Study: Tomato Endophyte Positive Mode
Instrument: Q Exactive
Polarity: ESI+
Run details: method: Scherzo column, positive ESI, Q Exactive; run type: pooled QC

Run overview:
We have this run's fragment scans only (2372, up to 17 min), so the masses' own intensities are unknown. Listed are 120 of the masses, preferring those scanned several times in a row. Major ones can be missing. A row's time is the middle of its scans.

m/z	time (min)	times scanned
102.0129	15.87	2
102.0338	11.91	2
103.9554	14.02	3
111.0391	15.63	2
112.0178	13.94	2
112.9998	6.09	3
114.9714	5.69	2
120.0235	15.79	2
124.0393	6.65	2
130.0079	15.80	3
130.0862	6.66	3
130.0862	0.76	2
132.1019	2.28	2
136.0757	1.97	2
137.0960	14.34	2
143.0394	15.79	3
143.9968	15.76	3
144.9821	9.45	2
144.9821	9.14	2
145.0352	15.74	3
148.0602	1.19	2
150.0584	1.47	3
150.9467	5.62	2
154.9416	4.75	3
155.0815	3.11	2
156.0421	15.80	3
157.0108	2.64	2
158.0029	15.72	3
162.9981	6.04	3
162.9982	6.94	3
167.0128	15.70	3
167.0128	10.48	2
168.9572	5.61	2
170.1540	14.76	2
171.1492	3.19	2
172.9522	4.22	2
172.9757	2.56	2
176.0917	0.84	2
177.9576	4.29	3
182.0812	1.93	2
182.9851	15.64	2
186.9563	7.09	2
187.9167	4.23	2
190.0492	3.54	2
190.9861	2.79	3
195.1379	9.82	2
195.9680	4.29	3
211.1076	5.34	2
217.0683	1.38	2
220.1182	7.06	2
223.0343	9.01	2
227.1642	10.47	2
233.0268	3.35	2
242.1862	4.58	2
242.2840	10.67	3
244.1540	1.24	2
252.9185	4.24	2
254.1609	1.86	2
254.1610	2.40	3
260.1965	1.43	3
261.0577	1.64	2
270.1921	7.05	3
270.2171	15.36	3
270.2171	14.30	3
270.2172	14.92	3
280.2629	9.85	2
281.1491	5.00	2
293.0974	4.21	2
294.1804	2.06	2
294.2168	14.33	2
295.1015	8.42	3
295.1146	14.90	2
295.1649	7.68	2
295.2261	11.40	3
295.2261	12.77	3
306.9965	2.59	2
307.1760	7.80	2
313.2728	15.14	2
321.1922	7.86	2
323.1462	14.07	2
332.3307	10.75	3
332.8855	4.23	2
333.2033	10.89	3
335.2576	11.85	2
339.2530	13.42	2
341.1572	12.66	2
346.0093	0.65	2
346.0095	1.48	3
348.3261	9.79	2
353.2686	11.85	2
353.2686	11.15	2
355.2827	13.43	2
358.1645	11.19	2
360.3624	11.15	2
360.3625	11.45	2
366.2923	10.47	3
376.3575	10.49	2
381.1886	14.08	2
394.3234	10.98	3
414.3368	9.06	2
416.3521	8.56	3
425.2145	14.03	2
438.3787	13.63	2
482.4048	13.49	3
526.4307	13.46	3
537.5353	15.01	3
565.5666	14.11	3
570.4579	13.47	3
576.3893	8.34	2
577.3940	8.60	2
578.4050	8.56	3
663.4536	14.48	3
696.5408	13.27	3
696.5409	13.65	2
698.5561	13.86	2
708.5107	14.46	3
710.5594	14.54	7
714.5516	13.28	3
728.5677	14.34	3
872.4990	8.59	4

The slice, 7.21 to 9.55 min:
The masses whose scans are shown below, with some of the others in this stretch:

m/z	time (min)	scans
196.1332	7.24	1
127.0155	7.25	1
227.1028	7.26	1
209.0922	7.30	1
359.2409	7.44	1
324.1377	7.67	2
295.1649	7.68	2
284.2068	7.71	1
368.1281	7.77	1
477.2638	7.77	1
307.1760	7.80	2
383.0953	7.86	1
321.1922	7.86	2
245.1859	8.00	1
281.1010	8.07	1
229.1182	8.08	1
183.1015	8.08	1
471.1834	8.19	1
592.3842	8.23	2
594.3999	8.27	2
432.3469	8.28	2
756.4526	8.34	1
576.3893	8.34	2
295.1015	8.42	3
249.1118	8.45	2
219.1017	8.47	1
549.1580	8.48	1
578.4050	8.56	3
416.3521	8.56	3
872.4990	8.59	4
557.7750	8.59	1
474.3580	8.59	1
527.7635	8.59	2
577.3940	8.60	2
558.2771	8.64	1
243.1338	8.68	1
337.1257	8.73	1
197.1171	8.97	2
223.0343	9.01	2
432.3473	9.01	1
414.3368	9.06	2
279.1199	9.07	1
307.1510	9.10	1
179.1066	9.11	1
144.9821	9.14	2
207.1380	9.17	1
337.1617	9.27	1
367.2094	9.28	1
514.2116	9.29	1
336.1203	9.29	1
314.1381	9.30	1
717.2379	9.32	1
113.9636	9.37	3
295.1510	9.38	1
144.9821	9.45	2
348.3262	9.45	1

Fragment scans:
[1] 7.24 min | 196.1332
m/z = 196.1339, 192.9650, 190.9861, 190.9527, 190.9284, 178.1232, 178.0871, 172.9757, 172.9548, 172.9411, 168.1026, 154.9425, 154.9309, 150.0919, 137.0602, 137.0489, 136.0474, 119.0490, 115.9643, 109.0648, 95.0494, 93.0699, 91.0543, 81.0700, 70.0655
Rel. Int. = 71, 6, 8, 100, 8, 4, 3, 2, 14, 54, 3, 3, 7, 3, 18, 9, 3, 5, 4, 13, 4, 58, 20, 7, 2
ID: Ion formula C11H18NO2+; adduct and structure open.

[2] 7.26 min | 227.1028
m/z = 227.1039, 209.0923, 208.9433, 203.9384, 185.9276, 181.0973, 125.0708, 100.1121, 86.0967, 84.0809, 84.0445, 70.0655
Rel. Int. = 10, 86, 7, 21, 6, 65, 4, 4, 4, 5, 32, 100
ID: [M+H]+ of C10H14N2O4; a weak lead is Cyclo(Pro-Glu), O=C(O)CCC1NC(=O)C2CCCN2C1=O or something close to it. Estimated probability 0.62. Likely class: Carboxylic acids and derivatives.
Peak formulas, by exact mass: 227.1039 C10H15N2O4+ (precursor); 209.0923 C10H13N2O3+ loss of H2O; 181.0973 C9H13N2O2+ loss of CH2O2; 125.0708 C6H9N2O+; 84.0809 C5H10N+; 84.0445 C4H6NO+; 70.0655 C4H8N+

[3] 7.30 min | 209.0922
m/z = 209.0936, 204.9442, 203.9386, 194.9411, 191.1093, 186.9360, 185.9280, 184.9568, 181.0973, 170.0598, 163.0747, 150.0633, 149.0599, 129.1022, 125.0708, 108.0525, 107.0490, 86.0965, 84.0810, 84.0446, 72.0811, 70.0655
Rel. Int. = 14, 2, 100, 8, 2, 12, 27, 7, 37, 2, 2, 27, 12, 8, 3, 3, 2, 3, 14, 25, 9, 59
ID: Comes out with scan 2, and the two masses fit one molecule, C10H14N2O4, as [M+H]+ there and [M+H-H2O]+ here. So this ion is probably C10H13N2O3+.

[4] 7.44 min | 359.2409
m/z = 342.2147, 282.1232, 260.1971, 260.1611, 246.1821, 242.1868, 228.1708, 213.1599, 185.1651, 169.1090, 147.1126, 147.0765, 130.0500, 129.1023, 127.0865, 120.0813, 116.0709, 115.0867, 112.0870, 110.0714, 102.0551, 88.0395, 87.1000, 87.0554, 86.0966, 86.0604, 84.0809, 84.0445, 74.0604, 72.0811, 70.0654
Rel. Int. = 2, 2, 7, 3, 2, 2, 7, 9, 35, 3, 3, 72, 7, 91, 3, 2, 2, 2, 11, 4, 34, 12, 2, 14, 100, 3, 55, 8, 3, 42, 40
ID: Fragments with one fitting formula: 147.0765 C5H11N2O3+, 130.0500 C5H8NO3+, 129.1023 C6H13N2O+, 102.0551 C4H8NO2+, 88.0395 C3H6NO2+, 87.0554 C3H7N2O+, 86.0966 C5H12N+, 84.0809 C5H10N+, 84.0445 C4H6NO+, 72.0811 C4H10N+, 70.0654 C4H8N+. Formula candidates: C15H31N6O4+ 0.27. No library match.

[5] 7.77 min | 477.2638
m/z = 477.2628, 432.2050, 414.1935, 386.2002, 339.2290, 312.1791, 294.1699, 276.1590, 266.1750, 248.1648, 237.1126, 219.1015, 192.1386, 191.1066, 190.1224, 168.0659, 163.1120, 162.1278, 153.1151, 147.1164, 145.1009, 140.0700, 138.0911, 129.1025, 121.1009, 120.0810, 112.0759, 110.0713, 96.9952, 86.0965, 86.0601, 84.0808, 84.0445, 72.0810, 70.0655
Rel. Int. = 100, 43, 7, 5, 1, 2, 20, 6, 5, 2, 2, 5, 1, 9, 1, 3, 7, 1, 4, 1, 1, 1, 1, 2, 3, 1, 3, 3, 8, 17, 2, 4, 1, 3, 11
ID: Precursor loses C2H7N to 432.2050, C3H9NO2 to 386.2002. Fragments with one fitting formula: 168.0659 C8H10NO3+, 163.1120 C11H15O+, 129.1025 C6H13N2O+, 121.1009 C9H13+, 112.0759 C6H10NO+, 86.0965 C5H12N+, 86.0601 C4H8NO+, 84.0808 C5H10N+, 72.0810 C4H10N+, 70.0655 C4H8N+. No formula scored well. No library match.

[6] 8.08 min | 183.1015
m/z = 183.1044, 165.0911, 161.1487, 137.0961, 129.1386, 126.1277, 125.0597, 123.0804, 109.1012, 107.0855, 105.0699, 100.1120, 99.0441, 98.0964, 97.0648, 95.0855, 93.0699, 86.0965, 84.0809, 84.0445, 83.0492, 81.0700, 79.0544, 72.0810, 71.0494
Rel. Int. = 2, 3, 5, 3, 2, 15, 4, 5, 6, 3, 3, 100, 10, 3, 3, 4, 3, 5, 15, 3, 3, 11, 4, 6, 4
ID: Fragments with one fitting formula: 109.1012 C8H13+, 81.0700 C6H9+, 72.0810 C4H10N+. No formula scored well. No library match.

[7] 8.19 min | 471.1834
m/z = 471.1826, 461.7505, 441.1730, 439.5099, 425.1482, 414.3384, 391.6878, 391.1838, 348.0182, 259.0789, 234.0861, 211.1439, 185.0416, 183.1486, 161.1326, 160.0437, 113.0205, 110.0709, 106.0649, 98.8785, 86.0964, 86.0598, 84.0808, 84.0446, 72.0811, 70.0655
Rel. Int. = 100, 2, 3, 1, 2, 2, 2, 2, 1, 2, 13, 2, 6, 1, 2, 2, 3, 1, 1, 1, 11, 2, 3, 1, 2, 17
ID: Precursor loses CH2O to 441.1730. Fragments with one fitting formula: 161.1326 C12H17+, 110.0709 C5H8N3+, 106.0649 C7H8N+, 86.0964 C5H12N+, 86.0598 C4H8NO+, 84.0808 C5H10N+, 84.0446 C4H6NO+, 72.0811 C4H10N+, 70.0655 C4H8N+. No formula scored well. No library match.

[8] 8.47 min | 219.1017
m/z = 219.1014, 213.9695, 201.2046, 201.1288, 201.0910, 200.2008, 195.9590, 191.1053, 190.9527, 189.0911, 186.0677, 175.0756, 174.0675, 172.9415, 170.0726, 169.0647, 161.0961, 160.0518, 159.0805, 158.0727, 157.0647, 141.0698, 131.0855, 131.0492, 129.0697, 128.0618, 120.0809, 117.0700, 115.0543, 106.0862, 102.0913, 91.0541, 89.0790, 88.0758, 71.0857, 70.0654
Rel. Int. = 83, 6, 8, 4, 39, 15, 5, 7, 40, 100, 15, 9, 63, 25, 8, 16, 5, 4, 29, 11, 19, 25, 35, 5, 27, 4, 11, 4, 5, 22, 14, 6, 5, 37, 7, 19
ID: Precursor loses H2O to 201.0910, CH2O to 189.0911, C2H4O2 to 159.0805. Fragments with one fitting formula: 141.0698 C11H9+, 131.0855 C10H11+, 129.0697 C10H9+, 91.0541 C7H7+, 88.0758 C4H10NO+, 71.0857 C5H11+, 70.0654 C4H8N+. No formula scored well. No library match.

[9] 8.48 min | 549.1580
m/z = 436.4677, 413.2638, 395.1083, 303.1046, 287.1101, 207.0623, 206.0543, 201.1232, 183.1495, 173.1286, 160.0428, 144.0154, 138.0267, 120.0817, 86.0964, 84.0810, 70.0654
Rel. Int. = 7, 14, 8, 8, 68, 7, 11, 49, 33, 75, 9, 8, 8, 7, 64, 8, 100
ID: Fragments with one fitting formula: 120.0817 C8H10N+, 86.0964 C5H12N+, 84.0810 C5H10N+, 70.0654 C4H8N+. No formula scored well. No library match.

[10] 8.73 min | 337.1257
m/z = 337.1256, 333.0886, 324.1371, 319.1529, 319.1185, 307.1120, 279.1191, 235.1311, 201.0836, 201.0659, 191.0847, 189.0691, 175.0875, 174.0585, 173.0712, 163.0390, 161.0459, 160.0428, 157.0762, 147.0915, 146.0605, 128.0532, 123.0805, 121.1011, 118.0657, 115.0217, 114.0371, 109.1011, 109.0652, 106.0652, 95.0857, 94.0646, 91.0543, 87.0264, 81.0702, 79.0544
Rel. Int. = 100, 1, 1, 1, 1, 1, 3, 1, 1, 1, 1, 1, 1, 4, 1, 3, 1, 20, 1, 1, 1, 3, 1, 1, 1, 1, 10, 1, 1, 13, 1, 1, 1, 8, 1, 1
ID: Best ion formula, uncertain: C15H22NaO7+. This ion alone may not settle the call.

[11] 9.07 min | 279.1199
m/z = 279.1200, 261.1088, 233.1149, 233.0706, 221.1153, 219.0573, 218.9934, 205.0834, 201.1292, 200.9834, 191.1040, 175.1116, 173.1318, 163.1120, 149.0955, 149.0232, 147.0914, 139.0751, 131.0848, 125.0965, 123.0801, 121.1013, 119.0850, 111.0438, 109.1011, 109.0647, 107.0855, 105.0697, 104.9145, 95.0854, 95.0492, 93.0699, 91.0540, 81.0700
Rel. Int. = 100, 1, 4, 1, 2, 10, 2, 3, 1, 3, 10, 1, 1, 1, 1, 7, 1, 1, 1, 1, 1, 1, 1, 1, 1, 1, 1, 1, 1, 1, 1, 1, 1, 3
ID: Likely formula C13H20O5 ([M+Na]+, ion C13H20NaO5+). Estimated probability 0.87.
Peak formulas, by exact mass: 279.1200 C13H20NaO5+ (precursor); 261.1088 C13H18NaO4+ loss of H2O; 233.1149 C12H18NaO3+ loss of CH2O2; 221.1153 C11H18NaO3+ loss of C2H2O2; 205.0834 C10H14NaO3+ loss of C3H6O2; 191.1040 C10H16NaO2+ loss of C3H4O3; 175.1116 C12H15O+; 163.1120 C11H15O+; 149.0955 C10H13O+; 149.0232 C8H5O3+; 139.0751 C8H11O2+; 131.0848 C10H11+; 125.0965 C8H13O+; 123.0801 C8H11O+; 121.1013 C9H13+; 119.0850 C9H11+; 111.0438 C6H7O2+; 109.1011 C8H13+; 109.0647 C7H9O+; 107.0855 C8H11+; 105.0697 C8H9+; 95.0854 C7H11+; 95.0492 C6H7O+; 93.0699 C7H9+; 91.0540 C7H7+; 81.0700 C6H9+

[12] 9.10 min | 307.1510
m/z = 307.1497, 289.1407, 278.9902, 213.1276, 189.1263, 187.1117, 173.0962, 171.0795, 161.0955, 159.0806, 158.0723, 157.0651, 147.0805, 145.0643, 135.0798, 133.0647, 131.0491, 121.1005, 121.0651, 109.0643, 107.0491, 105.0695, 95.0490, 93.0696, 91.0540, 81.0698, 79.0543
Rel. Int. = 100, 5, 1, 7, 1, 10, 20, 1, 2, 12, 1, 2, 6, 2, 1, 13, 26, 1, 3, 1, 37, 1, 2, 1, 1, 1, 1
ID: Likely formula C15H24O5 ([M+Na]+, ion C15H24NaO5+). This scan alone may not settle the call. Estimated probability 0.87.
Candidates for C15H24O5 [M+Na]+, with the chance of each: 0.19 CC1CCC2C(C)C(O)OC3OCC4(C)CC1C32OO4; 0.10 CCC1C(O)OC2OC3CCC4C(C)CCC1C24OO3; 0.10 CC1COC2OC3(C)CC(O)C4C(C)CCC1C24OO3; 0.06 Dihydroartemisinin, CC1CCC2C(C)C(O)OC3OC4(C)CCC1C32OO4; 0.04 CC(C=O)C1CCC(C)C2CCC3(C)OOC12C(O)O3; 0.51 other
Peak formulas, by exact mass: 307.1497 C15H24NaO5+ (precursor); 289.1407 C15H22NaO4+ loss of H2O; 213.1276 C15H17O+; 187.1117 C13H15O+; 173.0962 C12H13O+; 161.0955 C11H13O+; 159.0806 C11H11O+; 157.0651 C11H9O+; 147.0805 C10H11O+; 145.0643 C10H9O+; 133.0647 C9H9O+; 131.0491 C9H7O+; 121.0651 C8H9O+; 107.0491 C7H7O+; 95.0490 C6H7O+

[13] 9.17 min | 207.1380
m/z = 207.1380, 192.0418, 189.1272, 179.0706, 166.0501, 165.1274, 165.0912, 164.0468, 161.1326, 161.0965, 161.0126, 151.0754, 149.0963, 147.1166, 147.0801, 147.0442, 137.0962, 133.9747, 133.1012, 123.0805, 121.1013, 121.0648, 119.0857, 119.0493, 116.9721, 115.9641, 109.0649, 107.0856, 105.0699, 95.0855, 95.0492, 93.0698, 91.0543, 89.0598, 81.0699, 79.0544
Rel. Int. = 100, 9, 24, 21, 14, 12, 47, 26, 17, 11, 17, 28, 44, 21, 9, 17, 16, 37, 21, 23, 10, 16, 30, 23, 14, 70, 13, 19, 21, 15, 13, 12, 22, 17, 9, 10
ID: Ion formula C13H19O2+; adduct and structure open. Estimated probability 0.99.
Candidates for C13H18O2 [M+H]+, with the chance of each: 0.24 CC1=CCC2(O1)C(C)=CC(=O)CC2(C)C; 0.05 2,6,6,10-tetramethyl-1-oxaspiro[4.5]deca-3,9-dien-8-one, CC1=CC(=O)CC(C)(C)C12C=CC(C)O2; 0.04 4-Oxo-b-ionone, CC(=O)C=CC1=C(C)C(=O)CCC1(C)C; 0.67 other
Peak formulas, by exact mass: 207.1380 C13H19O2+ (precursor); 189.1272 C13H17O+ loss of H2O; 165.1274 C11H17O+ loss of C2H2O; 165.0912 C10H13O2+ loss of C3H6; 161.1326 C12H17+ loss of CH2O2; 161.0965 C11H13O+ loss of C2H6O; 151.0754 C9H11O2+ loss of C4H8; 149.0963 C10H13O+ loss of C3H6O; 147.1166 C11H15+ loss of C2H4O2; 147.0801 C10H11O+ loss of C3H8O; 137.0962 C9H13O+ loss of C4H6O; 133.1012 C10H13+ loss of C3H6O2; 123.0805 C8H11O+ loss of C5H8O; 121.1013 C9H13+ loss of C4H6O2; 121.0648 C8H9O+ loss of C5H10O; 119.0857 C9H11+ loss of C4H8O2; 119.0493 C8H7O+ loss of C5H12O; 109.0649 C7H9O+ loss of C6H10O; 107.0856 C8H11+; 105.0699 C8H9+; 95.0855 C7H11+; 95.0492 C6H7O+; 93.0698 C7H9+; 91.0543 C7H7+; 81.0699 C6H9+; 79.0544 C6H7+

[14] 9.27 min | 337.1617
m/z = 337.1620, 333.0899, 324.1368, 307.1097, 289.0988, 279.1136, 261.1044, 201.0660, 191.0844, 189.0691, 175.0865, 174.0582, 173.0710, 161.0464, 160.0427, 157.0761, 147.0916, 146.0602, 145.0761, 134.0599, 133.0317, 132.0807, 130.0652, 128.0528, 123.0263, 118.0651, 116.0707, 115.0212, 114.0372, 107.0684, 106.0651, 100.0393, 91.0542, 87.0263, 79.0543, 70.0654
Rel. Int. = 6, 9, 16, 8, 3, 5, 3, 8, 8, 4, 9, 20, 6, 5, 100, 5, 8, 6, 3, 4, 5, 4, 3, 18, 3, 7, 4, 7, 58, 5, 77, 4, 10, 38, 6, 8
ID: Ion formula C16H26NaO6+; adduct and structure open. This scan alone may not settle the call. Much of the strong signal is not assigned to this ion.

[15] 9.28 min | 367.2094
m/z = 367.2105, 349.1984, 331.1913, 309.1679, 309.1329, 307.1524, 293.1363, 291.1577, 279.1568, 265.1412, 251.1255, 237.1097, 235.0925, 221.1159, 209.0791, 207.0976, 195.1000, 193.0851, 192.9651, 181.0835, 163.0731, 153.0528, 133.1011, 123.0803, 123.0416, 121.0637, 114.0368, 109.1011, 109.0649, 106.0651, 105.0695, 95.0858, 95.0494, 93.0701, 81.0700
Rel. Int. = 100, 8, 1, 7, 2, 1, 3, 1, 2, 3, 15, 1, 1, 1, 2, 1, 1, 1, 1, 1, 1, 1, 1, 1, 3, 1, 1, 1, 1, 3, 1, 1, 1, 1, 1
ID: Likely formula C18H32O6 ([M+Na]+, ion C18H32NaO6+). Estimated probability 0.82.
Peak formulas, by exact mass: 367.2105 C18H32NaO6+ (precursor); 349.1984 C18H30NaO5+ loss of H2O; 307.1524 C15H24NaO5+ loss of C3H8O; 293.1363 C14H22NaO5+ loss of C4H10O; 279.1568 C14H24NaO4+ loss of C4H8O2; 265.1412 C13H22NaO4+; 251.1255 C12H20NaO4+; 237.1097 C11H18NaO4+; 221.1159 C11H18NaO3+; 209.0791 C9H14NaO4+; 195.1000 C9H16NaO3+; 193.0851 C11H13O3+; 181.0835 C8H14NaO3+; 163.0731 C8H12NaO2+; 153.0528 C6H10NaO3+; 133.1011 C10H13+; 123.0803 C8H11O+; 123.0416 C5H8NaO2+; 109.1011 C8H13+; 109.0649 C7H9O+; 105.0695 C8H9+; 95.0858 C7H11+; 95.0494 C6H7O+; 93.0701 C7H9+; 81.0700 C6H9+

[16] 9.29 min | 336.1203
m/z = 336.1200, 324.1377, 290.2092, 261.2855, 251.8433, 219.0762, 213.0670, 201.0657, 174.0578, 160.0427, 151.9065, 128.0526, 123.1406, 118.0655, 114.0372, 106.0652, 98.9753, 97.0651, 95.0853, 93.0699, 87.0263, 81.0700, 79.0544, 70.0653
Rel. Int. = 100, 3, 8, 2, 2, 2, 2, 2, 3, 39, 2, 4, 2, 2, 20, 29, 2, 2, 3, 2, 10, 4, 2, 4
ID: Ion formula C18H19NNaO4+; adduct and structure open. This ion alone may not settle the call.

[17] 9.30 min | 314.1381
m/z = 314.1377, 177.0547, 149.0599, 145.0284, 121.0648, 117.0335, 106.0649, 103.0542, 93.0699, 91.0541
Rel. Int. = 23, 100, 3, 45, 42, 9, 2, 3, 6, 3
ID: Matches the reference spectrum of feruloyltyramine. Formula C18H19NO4, ion [M+H]+, structure COc1cc(C=CC(=O)NCCc2ccc(O)cc2)ccc1O. Compound class: Benzenoids > Phenols.
Peak formulas, by exact mass: 314.1377 C18H20NO4+ (precursor); 177.0547 C10H9O3+ feruloyl acylium; 149.0599 C9H9O2+ (*C=Cc1ccc(O)c(OC)c1); 145.0284 C9H5O2+; 121.0648 C8H9O+ (*CCc1ccc(O)cc1); 117.0335 C8H5O+; 103.0542 C8H7+; 93.0699 C7H9+; 91.0541 C7H7+ benzyl/tropylium

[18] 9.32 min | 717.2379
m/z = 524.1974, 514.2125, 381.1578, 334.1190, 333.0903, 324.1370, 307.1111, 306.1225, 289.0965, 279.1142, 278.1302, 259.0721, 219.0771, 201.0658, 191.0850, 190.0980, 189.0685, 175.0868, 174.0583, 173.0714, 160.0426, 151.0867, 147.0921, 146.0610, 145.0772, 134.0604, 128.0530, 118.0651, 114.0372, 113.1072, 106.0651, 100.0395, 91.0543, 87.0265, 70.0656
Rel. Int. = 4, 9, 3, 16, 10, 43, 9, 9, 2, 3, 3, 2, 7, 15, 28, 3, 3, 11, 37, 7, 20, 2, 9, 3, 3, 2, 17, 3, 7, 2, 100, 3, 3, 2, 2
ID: [M+H]+ of C32H40N6O9S2; a weak lead is CC1(C)SC(CN(C(=O)O)C(=O)C(NC(=O)C(NC(=O)C(N)c2ccccc2)C2NC(C(=O)O)C(C)(C)S2)c2ccccc2)NC1C(=O)O or something close to it. Estimated probability 0.51. Likely class: Carboxylic acids and derivatives.
Candidates for C32H40N6O9S2 [M+H]+, with the chance of each: 0.40 CC1(C)SC(CN(C(=O)O)C(=O)C(NC(=O)C(NC(=O)C(N)c2ccccc2)C2NC(C(=O)O)C(C)(C)S2)c2ccccc2)NC1C(=O)O; 0.16 CC1(C)SC(C(NC(=O)C(NC(=O)C(NC(=O)C(N)c2ccccc2)C2NC(C(=O)O)C(C)(C)S2)c2ccccc2)C(=O)O)NC1C(=O)O; 0.44 other
Peak formulas, by exact mass: 219.0771 C11H11N2O3+; 175.0868 C10H11N2O+; 174.0583 C7H12NO2S+; 173.0714 C10H9N2O+; 160.0426 C6H10NO2S+; 147.0921 C9H11N2+; 128.0530 C6H10NS+; 114.0372 C5H8NS+; 106.0651 C7H8N+

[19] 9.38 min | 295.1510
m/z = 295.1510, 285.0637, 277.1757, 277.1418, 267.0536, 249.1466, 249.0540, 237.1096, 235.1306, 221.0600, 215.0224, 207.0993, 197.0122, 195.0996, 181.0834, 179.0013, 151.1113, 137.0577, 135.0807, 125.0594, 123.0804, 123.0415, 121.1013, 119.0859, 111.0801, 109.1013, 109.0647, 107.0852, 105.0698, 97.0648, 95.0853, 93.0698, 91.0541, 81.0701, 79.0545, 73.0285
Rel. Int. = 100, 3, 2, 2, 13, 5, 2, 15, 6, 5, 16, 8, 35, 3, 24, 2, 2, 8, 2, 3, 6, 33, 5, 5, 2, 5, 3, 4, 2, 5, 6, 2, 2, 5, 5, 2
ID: Best ion formula, uncertain: C14H24NaO5+. This scan alone may not settle the call. Estimated probability 0.72.
Peak formulas, by exact mass: 295.1510 C14H24NaO5+ (precursor); 277.1418 C14H22NaO4+ loss of H2O; 249.1466 C13H22NaO3+ loss of CH2O2; 237.1096 C11H18NaO4+ loss of C3H6O; 235.1306 C12H20NaO3+ loss of C2H4O2; 207.0993 C10H16NaO3+ loss of C4H8O2; 195.0996 C9H16NaO3+; 181.0834 C8H14NaO3+; 151.1113 C10H15O+; 137.0577 C6H10NaO2+; 135.0807 C9H11O+; 125.0594 C7H9O2+; 123.0804 C8H11O+; 123.0415 C5H8NaO2+; 121.1013 C9H13+; 119.0859 C9H11+; 111.0801 C7H11O+; 109.1013 C8H13+; 109.0647 C7H9O+; 107.0852 C8H11+; 105.0698 C8H9+; 97.0648 C6H9O+; 95.0853 C7H11+; 93.0698 C7H9+; 91.0541 C7H7+; 81.0701 C6H9+; 79.0545 C6H7+; 73.0285 C3H5O2+

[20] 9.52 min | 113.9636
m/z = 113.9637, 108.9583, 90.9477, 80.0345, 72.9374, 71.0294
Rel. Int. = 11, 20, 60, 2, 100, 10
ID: Likely iron adduct ion: FeC2H4NO+. Estimated probability 0.97.

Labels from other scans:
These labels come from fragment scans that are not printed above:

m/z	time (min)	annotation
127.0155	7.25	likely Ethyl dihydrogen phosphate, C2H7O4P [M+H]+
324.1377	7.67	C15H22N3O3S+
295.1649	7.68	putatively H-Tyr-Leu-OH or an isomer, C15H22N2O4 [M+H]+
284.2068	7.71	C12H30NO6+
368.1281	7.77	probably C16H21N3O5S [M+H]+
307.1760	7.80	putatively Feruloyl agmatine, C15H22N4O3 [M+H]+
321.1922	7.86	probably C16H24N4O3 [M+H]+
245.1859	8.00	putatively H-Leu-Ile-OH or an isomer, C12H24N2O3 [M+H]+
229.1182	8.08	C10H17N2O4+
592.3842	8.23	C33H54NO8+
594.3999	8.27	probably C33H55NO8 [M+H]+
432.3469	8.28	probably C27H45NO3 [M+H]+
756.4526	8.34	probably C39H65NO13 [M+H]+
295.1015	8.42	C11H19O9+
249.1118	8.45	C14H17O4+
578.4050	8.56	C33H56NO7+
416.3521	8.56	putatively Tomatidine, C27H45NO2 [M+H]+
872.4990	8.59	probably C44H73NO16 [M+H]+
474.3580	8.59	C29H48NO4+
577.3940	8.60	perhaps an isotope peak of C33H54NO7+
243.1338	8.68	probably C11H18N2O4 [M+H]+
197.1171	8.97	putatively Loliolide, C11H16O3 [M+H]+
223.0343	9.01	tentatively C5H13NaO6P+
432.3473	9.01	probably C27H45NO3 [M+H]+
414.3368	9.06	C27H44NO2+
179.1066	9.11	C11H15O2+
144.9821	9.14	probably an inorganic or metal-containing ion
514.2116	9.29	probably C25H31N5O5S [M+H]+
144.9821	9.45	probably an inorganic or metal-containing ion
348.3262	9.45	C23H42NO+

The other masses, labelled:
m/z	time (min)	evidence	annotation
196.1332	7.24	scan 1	probably C11H18NO2+
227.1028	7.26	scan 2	tentatively Cyclo(Pro-Glu) or an isomer, C10H14N2O4 [M+H]+
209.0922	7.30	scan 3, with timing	probably [M+H-H2O]+ of the molecule that gives 227.1028 (tentatively Cyclo(Pro-Glu) or an isomer)
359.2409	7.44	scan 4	unassigned
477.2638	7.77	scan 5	unassigned
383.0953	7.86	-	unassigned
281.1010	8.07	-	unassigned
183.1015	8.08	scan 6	unassigned
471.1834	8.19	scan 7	unassigned
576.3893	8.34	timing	probably [M+H-H2O]+ of the molecule that gives 594.3999 (C33H55NO8)
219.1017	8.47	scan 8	unassigned
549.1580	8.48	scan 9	unassigned
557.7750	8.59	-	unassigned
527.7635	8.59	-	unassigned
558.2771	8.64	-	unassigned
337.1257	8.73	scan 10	tentatively C15H22NaO7+
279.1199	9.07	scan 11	probably C13H20O5 [M+Na]+
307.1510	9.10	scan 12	probably C15H24O5 [M+Na]+
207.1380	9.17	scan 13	C13H19O2+
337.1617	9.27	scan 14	probably C16H26NaO6+ (the spectrum may be mixed)
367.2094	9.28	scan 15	probably C18H32O6 [M+Na]+
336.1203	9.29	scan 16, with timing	probably [M+Na]+ of the molecule that gives 314.1381 (putatively feruloyltyramine)
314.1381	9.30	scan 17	putatively feruloyltyramine, C18H19NO4 [M+H]+
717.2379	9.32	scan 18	tentatively CC1(C)SC(CN(C(=O)O)C(=O)C(NC(=O)C(NC(=O)C(N)c2ccccc2)C2NC(C(=O)O)C(C)(C)S2)c2ccccc2)NC1C(=O)O or an isomer, C32H40N6O9S2 [M+H]+
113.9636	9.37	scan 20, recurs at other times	probably an iron adduct ion (perhaps background, or a peak's tail)
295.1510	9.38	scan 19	tentatively C14H24NaO5+

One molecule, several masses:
- At 7.26 min, 2 masses probably come from one molecule, tentatively Cyclo(Pro-Glu) or an isomer (C10H14N2O4): 227.1028 [M+H]+ and 209.0922 [M+H-H2O]+.
- At 8.27 min, 2 masses probably come from one molecule, C33H55NO8: 594.3999 [M+H]+ and 576.3893 [M+H-H2O]+.
- At 9.30 min, 2 masses probably come from one molecule, putatively feruloyltyramine (C18H19NO4): 314.1381 [M+H]+ and 336.1203 [M+Na]+.